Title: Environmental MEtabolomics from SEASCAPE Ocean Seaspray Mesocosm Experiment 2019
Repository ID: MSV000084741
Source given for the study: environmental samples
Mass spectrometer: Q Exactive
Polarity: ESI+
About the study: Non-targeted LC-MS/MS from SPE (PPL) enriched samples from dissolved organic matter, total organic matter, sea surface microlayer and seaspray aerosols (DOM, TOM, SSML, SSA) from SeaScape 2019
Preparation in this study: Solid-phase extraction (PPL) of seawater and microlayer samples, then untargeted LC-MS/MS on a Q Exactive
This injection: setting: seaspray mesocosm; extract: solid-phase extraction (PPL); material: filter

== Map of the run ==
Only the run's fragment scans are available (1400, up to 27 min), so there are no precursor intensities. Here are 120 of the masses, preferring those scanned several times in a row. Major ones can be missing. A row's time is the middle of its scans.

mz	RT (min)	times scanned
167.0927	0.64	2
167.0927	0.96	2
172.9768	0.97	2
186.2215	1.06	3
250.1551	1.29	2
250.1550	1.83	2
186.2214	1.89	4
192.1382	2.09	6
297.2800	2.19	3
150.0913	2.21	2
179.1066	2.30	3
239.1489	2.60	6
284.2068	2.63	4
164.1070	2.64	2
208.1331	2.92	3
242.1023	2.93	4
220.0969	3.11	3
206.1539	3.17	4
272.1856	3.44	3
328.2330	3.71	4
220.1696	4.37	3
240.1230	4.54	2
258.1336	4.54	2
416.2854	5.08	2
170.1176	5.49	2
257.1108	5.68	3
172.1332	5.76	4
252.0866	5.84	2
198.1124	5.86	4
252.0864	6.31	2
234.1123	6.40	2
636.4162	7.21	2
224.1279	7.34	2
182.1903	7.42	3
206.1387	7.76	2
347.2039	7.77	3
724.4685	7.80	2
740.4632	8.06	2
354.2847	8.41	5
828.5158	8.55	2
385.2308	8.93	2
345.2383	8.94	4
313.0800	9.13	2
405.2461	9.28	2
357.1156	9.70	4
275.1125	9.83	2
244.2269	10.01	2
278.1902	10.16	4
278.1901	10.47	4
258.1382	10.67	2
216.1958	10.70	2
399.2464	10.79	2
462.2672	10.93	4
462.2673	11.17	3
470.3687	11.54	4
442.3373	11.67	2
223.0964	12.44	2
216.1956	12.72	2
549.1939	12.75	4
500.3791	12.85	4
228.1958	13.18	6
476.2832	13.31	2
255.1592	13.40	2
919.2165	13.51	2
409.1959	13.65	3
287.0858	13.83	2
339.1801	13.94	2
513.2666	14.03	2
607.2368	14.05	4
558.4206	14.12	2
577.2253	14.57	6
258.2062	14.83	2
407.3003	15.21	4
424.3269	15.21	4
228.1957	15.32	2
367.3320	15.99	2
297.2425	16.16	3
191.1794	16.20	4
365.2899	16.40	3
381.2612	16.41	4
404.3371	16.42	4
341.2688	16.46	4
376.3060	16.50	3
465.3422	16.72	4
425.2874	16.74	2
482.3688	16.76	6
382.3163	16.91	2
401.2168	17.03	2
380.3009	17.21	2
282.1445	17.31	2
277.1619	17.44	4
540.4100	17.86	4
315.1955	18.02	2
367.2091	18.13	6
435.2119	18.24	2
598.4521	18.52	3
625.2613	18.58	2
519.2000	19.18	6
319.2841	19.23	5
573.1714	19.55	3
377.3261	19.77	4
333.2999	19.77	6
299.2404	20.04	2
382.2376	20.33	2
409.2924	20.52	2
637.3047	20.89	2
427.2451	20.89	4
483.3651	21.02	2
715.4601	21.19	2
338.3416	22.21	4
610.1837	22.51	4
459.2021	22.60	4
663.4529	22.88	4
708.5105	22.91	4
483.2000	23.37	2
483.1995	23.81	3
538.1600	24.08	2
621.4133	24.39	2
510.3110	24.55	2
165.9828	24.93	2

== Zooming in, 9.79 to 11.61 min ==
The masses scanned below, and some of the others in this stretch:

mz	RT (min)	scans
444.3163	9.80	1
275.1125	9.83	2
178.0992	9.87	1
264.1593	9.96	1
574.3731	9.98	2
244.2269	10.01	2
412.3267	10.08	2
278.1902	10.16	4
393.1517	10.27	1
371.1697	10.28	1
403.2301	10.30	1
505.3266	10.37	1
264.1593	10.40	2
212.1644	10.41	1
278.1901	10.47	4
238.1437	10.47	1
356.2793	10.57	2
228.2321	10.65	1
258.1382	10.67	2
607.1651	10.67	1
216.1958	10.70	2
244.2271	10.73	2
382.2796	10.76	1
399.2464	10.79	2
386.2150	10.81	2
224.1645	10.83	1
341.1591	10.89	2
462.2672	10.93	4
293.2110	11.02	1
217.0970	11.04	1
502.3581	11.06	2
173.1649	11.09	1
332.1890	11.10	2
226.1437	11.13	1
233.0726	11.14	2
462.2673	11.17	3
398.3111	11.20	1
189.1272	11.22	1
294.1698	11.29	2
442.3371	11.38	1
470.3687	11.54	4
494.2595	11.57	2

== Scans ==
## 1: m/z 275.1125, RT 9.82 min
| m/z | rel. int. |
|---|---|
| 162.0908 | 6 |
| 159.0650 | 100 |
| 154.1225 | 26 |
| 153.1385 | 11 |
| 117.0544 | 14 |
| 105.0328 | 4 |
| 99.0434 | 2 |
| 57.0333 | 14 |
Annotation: Ion formula C12H19O7+; adduct and structure open. May be an in-source fragment. Estimated probability 0.96.
Peak assignments:
- 159.0650 C7H11O4+
- 117.0544 C5H9O3+
- 57.0333 C3H5O+

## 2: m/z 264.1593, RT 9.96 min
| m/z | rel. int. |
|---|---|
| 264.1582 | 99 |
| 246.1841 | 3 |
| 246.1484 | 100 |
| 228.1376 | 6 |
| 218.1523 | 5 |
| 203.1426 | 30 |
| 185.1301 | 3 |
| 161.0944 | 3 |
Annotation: Likely formula C15H21NO3 ([M+H]+, ion C15H22NO3+). Estimated probability 0.89.
Peak assignments:
- 264.1582 C15H22NO3+ (precursor)
- 246.1484 C15H20NO2+
- 228.1376 C15H18NO+
- 203.1426 C14H19O+

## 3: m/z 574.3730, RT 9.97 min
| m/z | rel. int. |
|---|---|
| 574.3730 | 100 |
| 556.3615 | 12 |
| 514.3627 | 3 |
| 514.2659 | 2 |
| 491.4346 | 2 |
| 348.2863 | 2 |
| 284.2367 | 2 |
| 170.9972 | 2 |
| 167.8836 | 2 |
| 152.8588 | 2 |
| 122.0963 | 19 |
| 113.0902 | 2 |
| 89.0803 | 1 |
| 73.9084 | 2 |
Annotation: Candidate ion formulas, none certain: C33H52NO7+, score 0.88. Top candidate: [M+H]+ of C33H51NO7. Under C33H52NO7+: fragment formulas: 556.3615 C33H50NO6+, 284.2367 C20H30N+, 122.0963 C8H12N+. Losses from the precursor: H2O to 556.3615.

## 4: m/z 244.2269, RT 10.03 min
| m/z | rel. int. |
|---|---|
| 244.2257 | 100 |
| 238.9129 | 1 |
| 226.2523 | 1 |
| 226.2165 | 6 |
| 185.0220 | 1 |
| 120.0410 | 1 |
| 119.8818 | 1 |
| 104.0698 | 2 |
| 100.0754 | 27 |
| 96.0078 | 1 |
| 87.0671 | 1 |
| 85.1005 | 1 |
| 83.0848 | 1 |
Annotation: Likely formula C14H29NO2 ([M+H]+, ion C14H30NO2+). Estimated probability 0.93.
Peak assignments:
- 244.2257 C14H30NO2+ (precursor)
- 226.2165 C14H28NO+
- 104.0698 C4H10NO2+
- 100.0754 C5H10NO+
- 85.1005 C6H13+

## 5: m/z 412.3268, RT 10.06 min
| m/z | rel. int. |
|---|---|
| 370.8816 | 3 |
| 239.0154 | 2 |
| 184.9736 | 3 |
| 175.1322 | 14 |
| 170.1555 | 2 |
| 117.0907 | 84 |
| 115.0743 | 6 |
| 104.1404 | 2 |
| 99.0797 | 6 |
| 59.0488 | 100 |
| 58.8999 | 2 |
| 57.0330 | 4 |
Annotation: Likely formula C20H42O7 ([M+NH4]+, ion C20H46NO7+). Estimated probability 0.99. Likely class: Organooxygen compounds.
Ranked candidates for C20H42O7 [M+NH4]+:
- CCOC(C)COC(C)COC(C)COC(C)COC(C)COC(C)CO (24%)
- CCOCC(C)OCC(C)OCC(C)OCC(C)OCC(C)OCC(C)O (20%)
- not listed (56%)
Peak assignments:
- 175.1322 C9H19O3+
- 117.0907 C6H13O2+
- 115.0743 C6H11O2+
- 99.0797 C6H11O+
- 59.0488 C3H7O+
- 57.0330 C3H5O+

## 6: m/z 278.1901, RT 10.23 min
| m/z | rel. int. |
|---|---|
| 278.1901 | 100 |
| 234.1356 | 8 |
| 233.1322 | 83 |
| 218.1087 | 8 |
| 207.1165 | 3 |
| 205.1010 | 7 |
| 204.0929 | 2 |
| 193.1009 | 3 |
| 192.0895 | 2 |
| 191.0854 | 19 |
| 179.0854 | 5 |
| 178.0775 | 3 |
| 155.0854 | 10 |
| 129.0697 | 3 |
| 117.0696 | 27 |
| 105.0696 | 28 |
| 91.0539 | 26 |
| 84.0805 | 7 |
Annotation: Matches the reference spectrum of Amitriptyline. Formula C20H23N, ion [M+H]+, structure CN(C)CCC=C1c2ccccc2CCc2ccccc21.
Peak assignments:
- 278.1901 C20H24N+ (precursor)
- 233.1322 C18H17+
- 207.1165 C16H15+ from *C=C1c2ccccc2CCc2ccccc21
- 205.1010 C16H13+ from *C=C1c2ccccc2CCc2ccccc21
- 193.1009 C15H13+
- 191.0854 C15H11+
- 179.0854 C14H11+
- 155.0854 C12H11+
- 129.0697 C10H9+
- 117.0696 C9H9+
- 105.0696 C8H9+
- 91.0539 C7H7+ benzyl/tropylium
- 84.0805 C5H10N+

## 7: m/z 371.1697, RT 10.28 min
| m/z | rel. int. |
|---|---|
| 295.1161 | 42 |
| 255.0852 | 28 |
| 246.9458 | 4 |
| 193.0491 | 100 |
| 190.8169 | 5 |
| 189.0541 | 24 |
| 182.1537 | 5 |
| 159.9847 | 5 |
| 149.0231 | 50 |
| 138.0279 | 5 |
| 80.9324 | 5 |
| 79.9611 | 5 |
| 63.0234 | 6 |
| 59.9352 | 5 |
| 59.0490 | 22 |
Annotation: Likely formula C18H26O8 ([M+H]+, ion C18H27O8+). Estimated probability 0.94. Likely class: Benzene and substituted derivatives.
Peak assignments:
- 295.1161 C15H19O6+
- 255.0852 C12H15O6+
- 193.0491 C10H9O4+
- 189.0541 C11H9O3+
- 149.0231 C8H5O3+
- 63.0234 C5H3+
- 59.0490 C3H7O+

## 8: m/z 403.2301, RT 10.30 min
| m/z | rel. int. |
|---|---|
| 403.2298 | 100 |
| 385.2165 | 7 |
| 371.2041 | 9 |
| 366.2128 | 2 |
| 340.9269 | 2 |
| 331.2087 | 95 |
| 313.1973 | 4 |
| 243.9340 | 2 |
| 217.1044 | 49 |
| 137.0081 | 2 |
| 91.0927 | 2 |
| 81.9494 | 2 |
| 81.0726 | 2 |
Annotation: Likely formula C18H36O8 ([M+Na]+, ion C18H36NaO8+). Estimated probability 0.96. Likely class: Carboxylic acids and derivatives.
Ranked candidates for C18H36O8 [M+Na]+:
- CCC(C)COCCOCCOCCOCCOCCOCCC(=O)O (9%)
- CCCCCOCCOCCOCCOCCOCCOCCC(=O)O (5%)
- not listed (86%)
Peak assignments:
- 403.2298 C18H36NaO8+ (precursor)
- 371.2041 C17H32NaO7+
- 331.2087 C15H32NaO6+
- 313.1973 C15H30NaO5+
- 217.1044 C8H18NaO5+

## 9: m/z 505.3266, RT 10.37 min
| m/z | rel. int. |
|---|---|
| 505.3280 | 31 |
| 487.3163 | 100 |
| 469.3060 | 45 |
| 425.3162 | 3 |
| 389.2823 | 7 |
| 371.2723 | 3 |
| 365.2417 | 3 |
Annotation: Likely formula C28H44N2O6 ([M+H]+, ion C28H45N2O6+). Estimated probability 0.91.
Peak assignments:
- 505.3280 C28H45N2O6+ (precursor)
- 487.3163 C28H43N2O5+
- 469.3060 C28H41N2O4+

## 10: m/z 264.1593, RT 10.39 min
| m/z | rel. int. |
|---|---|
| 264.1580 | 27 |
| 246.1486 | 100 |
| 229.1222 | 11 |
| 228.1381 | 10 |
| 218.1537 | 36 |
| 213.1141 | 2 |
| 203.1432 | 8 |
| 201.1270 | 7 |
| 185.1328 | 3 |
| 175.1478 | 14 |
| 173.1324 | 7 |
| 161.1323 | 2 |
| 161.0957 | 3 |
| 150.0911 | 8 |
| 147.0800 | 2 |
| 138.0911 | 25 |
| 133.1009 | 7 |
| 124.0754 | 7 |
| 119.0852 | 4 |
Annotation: Likely formula C15H21NO3 ([M+H]+, ion C15H22NO3+). Estimated probability 0.94.
Peak assignments:
- 264.1580 C15H22NO3+ (precursor)
- 246.1486 C15H20NO2+
- 229.1222 C15H17O2+
- 228.1381 C15H18NO+
- 218.1537 C14H20NO+
- 203.1432 C14H19O+
- 201.1270 C14H17O+
- 175.1478 C13H19+
- 173.1324 C13H17+
- 150.0911 C9H12NO+
- 138.0911 C8H12NO+
- 133.1009 C10H13+
- 124.0754 C7H10NO+
- 119.0852 C9H11+

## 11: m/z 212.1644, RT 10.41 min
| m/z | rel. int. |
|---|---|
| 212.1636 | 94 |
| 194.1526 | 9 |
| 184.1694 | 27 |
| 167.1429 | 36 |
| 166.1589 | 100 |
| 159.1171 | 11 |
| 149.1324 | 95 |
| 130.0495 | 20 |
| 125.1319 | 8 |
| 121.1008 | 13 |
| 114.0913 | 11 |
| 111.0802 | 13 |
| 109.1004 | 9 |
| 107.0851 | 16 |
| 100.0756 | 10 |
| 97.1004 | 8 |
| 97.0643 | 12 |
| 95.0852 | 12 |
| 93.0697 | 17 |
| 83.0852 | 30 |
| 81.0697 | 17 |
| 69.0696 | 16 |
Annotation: Ion formula C12H22NO2+; adduct and structure open. Estimated probability 1.00.
Peak assignments:
- 212.1636 C12H22NO2+ (precursor)
- 184.1694 C11H22NO+
- 167.1429 C11H19O+
- 166.1589 C11H20N+
- 159.1171 C12H15+
- 149.1324 C11H17+
- 125.1319 C9H17+
- 121.1008 C9H13+
- 114.0913 C6H12NO+
- 111.0802 C7H11O+
- 109.1004 C8H13+
- 107.0851 C8H11+
- 100.0756 C5H10NO+
- 97.1004 C7H13+
- 97.0643 C6H9O+
- 95.0852 C7H11+
- 93.0697 C7H9+
- 83.0852 C6H11+
- 81.0697 C6H9+
- 69.0696 C5H9+

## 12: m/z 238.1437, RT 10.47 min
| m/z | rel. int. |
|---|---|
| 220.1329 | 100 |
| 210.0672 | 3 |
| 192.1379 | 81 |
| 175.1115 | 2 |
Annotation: Likely formula C13H19NO3 ([M+H]+, ion C13H20NO3+). Estimated probability 0.93.
Peak assignments:
- 220.1329 C13H18NO2+
- 192.1379 C12H18NO+

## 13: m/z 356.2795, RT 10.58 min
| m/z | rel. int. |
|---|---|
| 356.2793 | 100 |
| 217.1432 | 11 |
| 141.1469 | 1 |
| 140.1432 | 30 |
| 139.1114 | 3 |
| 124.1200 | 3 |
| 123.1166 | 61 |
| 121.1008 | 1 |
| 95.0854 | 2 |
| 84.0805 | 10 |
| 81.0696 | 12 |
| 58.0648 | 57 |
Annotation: Ion formula C20H38NO4+; adduct and structure open. Estimated probability 1.00. Likely class: Fatty Acyls.
Peak assignments:
- 356.2793 C20H38NO4+ (precursor)
- 217.1432 C11H21O4+
- 140.1432 C9H18N+
- 139.1114 C9H15O+
- 123.1166 C9H15+
- 84.0805 C5H10N+
- 81.0696 C6H9+
- 58.0648 C3H8N+

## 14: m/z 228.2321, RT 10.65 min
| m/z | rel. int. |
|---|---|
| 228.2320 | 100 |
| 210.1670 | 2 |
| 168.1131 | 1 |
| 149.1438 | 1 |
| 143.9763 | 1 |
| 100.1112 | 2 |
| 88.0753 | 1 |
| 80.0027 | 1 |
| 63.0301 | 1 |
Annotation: Ion formula probably C14H30NO+. The call may need more than this one scan.

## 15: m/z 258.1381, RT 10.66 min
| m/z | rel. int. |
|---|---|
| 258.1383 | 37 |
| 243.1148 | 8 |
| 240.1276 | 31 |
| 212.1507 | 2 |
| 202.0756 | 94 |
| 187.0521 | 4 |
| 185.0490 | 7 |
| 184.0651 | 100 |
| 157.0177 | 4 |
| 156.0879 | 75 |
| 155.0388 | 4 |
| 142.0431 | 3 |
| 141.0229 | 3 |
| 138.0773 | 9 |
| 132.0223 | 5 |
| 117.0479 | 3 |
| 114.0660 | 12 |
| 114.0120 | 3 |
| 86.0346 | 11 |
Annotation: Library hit: Terbutrynesulfoxide; C10H19N5OS; [M+H]+; CCNc1nc(NC(C)(C)C)nc(S(C)=O)n1.
Peak assignments:
- 258.1383 C10H20N5OS+ (precursor)
- 240.1276 C10H18N5S+
- 212.1507 C9H18N5O+
- 202.0756 C6H12N5OS+ from *Nc1nc(NCC)nc(S(C)=O)n1
- 185.0490 C6H9N4OS+ from *c1nc(NCC)nc(S(C)=O)n1
- 184.0651 C6H10N5S+
- 157.0177 C4H5N4OS+
- 156.0879 C5H10N5O+
- 155.0388 C5H7N4S+
- 142.0431 C5H8N3S+
- 141.0229 C4H5N4S+
- 138.0773 C5H8N5+
- 132.0223 C3H6N3OS+
- 114.0660 C4H8N3O+

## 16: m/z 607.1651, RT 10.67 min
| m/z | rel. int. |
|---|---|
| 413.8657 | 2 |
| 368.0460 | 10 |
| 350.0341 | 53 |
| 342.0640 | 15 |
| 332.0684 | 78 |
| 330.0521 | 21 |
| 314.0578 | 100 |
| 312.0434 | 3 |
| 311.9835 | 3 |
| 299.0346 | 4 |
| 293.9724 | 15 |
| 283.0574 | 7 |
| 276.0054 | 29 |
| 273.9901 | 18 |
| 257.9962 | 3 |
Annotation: Ion formula probably C27H33Cl2N6O4S+. Estimated probability 0.51.
Ranked candidates for C27H32Cl2N6O4S [M+H]+:
- Cc1sc2c(c1C)C(c1ccc(Cl)cc1)=NC(CC(=O)NCCOCCOCCNC(=O)CCl)c1nnc(C)n1-2 (34%)
- not listed (66%)
Peak assignments:
- 350.0341 C17H14Cl2NO3+
- 314.0578 C17H13ClNO3+
- 293.9724 C11H5ClN3O3S+

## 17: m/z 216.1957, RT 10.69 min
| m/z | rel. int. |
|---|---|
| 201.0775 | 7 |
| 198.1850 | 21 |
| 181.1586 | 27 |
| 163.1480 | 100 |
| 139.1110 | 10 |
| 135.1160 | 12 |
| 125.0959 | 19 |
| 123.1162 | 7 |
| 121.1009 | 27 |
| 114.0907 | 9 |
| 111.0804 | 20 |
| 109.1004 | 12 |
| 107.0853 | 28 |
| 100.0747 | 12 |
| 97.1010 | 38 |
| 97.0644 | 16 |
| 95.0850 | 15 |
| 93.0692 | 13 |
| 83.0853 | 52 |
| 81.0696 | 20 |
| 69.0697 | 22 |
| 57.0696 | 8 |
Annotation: Ion formula C12H26NO2+; adduct and structure open. Estimated probability 1.00.
Peak assignments:
- 198.1850 C12H24NO+
- 181.1586 C12H21O+
- 163.1480 C12H19+
- 139.1110 C9H15O+
- 135.1160 C10H15+
- 123.1162 C9H15+
- 121.1009 C9H13+
- 114.0907 C6H12NO+
- 111.0804 C7H11O+
- 109.1004 C8H13+
- 107.0853 C8H11+
- 100.0747 C5H10NO+
- 97.1010 C7H13+
- 97.0644 C6H9O+
- 95.0850 C7H11+
- 93.0692 C7H9+
- 83.0853 C6H11+
- 81.0696 C6H9+
- 69.0697 C5H9+
- 57.0696 C4H9+

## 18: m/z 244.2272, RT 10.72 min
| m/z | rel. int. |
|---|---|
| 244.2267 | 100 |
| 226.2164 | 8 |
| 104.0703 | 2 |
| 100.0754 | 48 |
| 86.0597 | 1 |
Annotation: Likely formula C14H29NO2 ([M+H]+, ion C14H30NO2+). Estimated probability 0.95.
Peak assignments:
- 244.2267 C14H30NO2+ (precursor)
- 226.2164 C14H28NO+
- 104.0703 C4H10NO2+
- 100.0754 C5H10NO+

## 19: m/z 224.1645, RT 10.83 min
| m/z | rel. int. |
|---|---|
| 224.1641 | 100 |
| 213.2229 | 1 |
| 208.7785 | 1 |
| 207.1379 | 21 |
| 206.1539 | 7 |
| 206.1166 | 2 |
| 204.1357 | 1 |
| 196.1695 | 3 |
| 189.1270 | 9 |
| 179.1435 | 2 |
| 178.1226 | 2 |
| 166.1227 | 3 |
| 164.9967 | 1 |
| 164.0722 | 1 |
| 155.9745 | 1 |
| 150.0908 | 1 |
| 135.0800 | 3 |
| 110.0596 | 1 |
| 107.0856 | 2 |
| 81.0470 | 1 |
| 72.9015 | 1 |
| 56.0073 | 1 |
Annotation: Ion formula C13H22NO2+; adduct and structure open. Estimated probability 0.99.
Peak assignments:
- 224.1641 C13H22NO2+ (precursor)
- 207.1379 C13H19O2+
- 206.1539 C13H20NO+
- 196.1695 C12H22NO+
- 189.1270 C13H17O+
- 179.1435 C12H19O+
- 178.1226 C11H16NO+
- 166.1227 C10H16NO+
- 150.0908 C9H12NO+
- 135.0800 C9H11O+
- 110.0596 C6H8NO+
- 107.0856 C8H11+

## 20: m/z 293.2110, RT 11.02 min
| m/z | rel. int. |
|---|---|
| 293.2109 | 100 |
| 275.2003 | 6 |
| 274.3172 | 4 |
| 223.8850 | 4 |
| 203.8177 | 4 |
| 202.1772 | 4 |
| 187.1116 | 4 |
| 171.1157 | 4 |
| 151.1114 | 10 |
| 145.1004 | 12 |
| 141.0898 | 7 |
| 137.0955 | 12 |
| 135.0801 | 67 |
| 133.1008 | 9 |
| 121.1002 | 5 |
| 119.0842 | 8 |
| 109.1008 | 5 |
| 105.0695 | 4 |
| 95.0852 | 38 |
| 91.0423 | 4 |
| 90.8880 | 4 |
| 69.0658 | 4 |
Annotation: Ion formula C18H29O3+; adduct and structure open. Estimated probability 1.00.
Peak assignments:
- 293.2109 C18H29O3+ (precursor)
- 275.2003 C18H27O2+
- 151.1114 C10H15O+
- 145.1004 C11H13+
- 137.0955 C9H13O+
- 135.0801 C9H11O+
- 133.1008 C10H13+
- 121.1002 C9H13+
- 109.1008 C8H13+
- 105.0695 C8H9+
- 95.0852 C7H11+

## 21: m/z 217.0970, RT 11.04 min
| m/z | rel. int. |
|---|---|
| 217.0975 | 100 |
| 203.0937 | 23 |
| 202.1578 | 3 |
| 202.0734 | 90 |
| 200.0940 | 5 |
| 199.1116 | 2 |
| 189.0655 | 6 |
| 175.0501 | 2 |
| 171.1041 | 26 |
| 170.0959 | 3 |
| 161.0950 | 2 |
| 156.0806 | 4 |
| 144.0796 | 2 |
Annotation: Likely formula C12H12N2O2 ([M+H]+, ion C12H13N2O2+). Estimated probability 0.91.
Peak assignments:
- 217.0975 C12H13N2O2+ (precursor)
- 202.0734 C11H10N2O2+•
- 189.0655 C10H9N2O2+
- 156.0806 C11H10N+

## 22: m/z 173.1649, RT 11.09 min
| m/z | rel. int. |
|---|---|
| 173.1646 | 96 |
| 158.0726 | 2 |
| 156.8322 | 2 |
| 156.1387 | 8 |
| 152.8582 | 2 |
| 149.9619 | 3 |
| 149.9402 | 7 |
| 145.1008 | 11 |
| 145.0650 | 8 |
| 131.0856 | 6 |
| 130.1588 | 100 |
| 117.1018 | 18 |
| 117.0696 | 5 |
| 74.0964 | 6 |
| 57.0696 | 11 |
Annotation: Likely formula C9H20N2O ([M+H]+, ion C9H21N2O+). Estimated probability 0.95. Likely class: Organic carbonic acids and derivatives.
Ranked candidates for C9H20N2O [M+H]+:
- 1,1-dibutylurea, CCCCN(CCCC)C(N)=O (46%)
- not listed (54%)
Peak assignments:
- 173.1646 C9H21N2O+ (precursor)
- 156.1387 C9H18NO+
- 130.1588 C8H20N+
- 117.1018 C5H13N2O+
- 74.0964 C4H12N+
- 57.0696 C4H9+

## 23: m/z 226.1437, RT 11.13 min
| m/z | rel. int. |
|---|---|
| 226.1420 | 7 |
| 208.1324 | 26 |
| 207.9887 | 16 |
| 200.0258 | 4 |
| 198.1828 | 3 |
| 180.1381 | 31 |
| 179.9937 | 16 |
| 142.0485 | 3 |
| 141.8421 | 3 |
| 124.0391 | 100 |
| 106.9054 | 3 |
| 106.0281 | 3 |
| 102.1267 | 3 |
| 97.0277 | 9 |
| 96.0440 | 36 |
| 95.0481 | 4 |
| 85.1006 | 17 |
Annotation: Likely formula C12H19NO3 ([M+H]+, ion C12H20NO3+). Estimated probability 0.75.
Peak assignments:
- 226.1420 C12H20NO3+ (precursor)
- 208.1324 C12H18NO2+
- 180.1381 C11H18NO+
- 124.0391 C6H6NO2+
- 97.0277 C5H5O2+
- 96.0440 C5H6NO+
- 85.1006 C6H13+

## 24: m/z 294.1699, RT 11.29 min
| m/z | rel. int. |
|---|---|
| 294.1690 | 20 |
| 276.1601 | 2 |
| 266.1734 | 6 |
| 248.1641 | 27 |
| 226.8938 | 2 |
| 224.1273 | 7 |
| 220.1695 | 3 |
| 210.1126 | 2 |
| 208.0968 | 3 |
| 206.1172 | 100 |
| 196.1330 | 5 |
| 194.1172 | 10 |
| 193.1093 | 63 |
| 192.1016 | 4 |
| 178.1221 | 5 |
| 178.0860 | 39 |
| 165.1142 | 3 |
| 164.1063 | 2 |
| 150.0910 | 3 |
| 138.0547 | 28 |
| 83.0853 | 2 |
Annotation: Ion formula C16H24NO4+; adduct and structure open. Estimated probability 1.00.
Peak assignments:
- 294.1690 C16H24NO4+ (precursor)
- 248.1641 C15H22NO2+
- 224.1273 C12H18NO3+
- 206.1172 C12H16NO2+
- 196.1330 C11H18NO2+
- 194.1172 C11H16NO2+
- 193.1093 C11H15NO2+•
- 192.1016 C11H14NO2+
- 178.1221 C11H16NO+
- 178.0860 C10H12NO2+
- 138.0547 C7H8NO2+

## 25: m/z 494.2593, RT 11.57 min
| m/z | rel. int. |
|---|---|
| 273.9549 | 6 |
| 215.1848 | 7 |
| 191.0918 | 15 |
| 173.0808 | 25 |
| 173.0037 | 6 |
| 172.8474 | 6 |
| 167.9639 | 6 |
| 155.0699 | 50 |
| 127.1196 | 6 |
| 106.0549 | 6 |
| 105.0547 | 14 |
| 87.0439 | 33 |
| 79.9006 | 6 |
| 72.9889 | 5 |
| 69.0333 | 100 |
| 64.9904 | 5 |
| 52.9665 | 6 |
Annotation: Likely formula C22H36O11 ([M+NH4]+, ion C22H40NO11+). Estimated probability 0.96.
Ranked candidates for C22H36O11 [M+NH4]+:
- CCOC(=O)CC(C)OC(=O)CC(C)OC(=O)CC(C)OC(=O)CC(C)OC(=O)CC(C)O (in silico) (19%)
- not listed (81%)
Peak assignments:
- 191.0918 C8H15O5+
- 173.0808 C8H13O4+
- 155.0699 C8H11O3+
- 105.0547 C4H9O3+
- 87.0439 C4H7O2+
- 69.0333 C4H5O+

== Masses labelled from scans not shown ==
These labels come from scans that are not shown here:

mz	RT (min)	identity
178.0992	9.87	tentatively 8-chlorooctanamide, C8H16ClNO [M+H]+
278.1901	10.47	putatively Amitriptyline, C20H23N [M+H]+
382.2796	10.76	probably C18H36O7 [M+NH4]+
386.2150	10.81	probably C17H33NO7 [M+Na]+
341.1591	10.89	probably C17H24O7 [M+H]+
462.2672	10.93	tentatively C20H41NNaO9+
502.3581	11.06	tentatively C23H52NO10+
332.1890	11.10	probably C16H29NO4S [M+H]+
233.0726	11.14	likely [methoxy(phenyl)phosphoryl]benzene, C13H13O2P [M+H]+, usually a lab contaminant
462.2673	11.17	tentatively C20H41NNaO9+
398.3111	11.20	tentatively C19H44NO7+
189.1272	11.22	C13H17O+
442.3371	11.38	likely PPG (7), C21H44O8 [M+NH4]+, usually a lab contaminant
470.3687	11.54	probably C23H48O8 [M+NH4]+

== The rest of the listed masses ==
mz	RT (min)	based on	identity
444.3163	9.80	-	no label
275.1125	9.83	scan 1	probably C12H19O7+
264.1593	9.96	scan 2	probably C15H21NO3 [M+H]+
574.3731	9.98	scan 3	no label
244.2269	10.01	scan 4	probably C14H29NO2 [M+H]+
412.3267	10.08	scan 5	probably C20H42O7 [M+NH4]+
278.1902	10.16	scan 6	putatively Amitriptyline, C20H23N [M+H]+
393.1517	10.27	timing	probably [M+Na]+ of the molecule that gives 371.1697 (C18H26O8)
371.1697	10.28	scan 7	probably C18H26O8 [M+H]+
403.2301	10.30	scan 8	probably C18H36O8 [M+Na]+
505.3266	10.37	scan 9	probably C28H44N2O6 [M+H]+
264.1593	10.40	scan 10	probably C15H21NO3 [M+H]+
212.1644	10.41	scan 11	C12H22NO2+
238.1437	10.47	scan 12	probably C13H19NO3 [M+H]+
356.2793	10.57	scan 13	C20H38NO4+
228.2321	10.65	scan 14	tentatively C14H30NO+
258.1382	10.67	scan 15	putatively Terbutrynesulfoxide, C10H19N5OS [M+H]+
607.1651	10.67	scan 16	tentatively C27H33Cl2N6O4S+
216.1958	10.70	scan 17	C12H26NO2+
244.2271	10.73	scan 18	probably C14H29NO2 [M+H]+
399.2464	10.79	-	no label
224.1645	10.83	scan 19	C13H22NO2+
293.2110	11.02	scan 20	C18H29O3+
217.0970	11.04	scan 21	probably C12H12N2O2 [M+H]+
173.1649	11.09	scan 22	probably C9H20N2O [M+H]+
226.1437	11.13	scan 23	probably C12H19NO3 [M+H]+
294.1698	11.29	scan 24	C16H24NO4+
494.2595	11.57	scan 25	probably C22H36O11 [M+NH4]+

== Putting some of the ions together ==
- At 10.28 min, 2 masses probably come from one molecule, C18H26O8: 371.1697 [M+H]+ and 393.1517 [M+Na]+.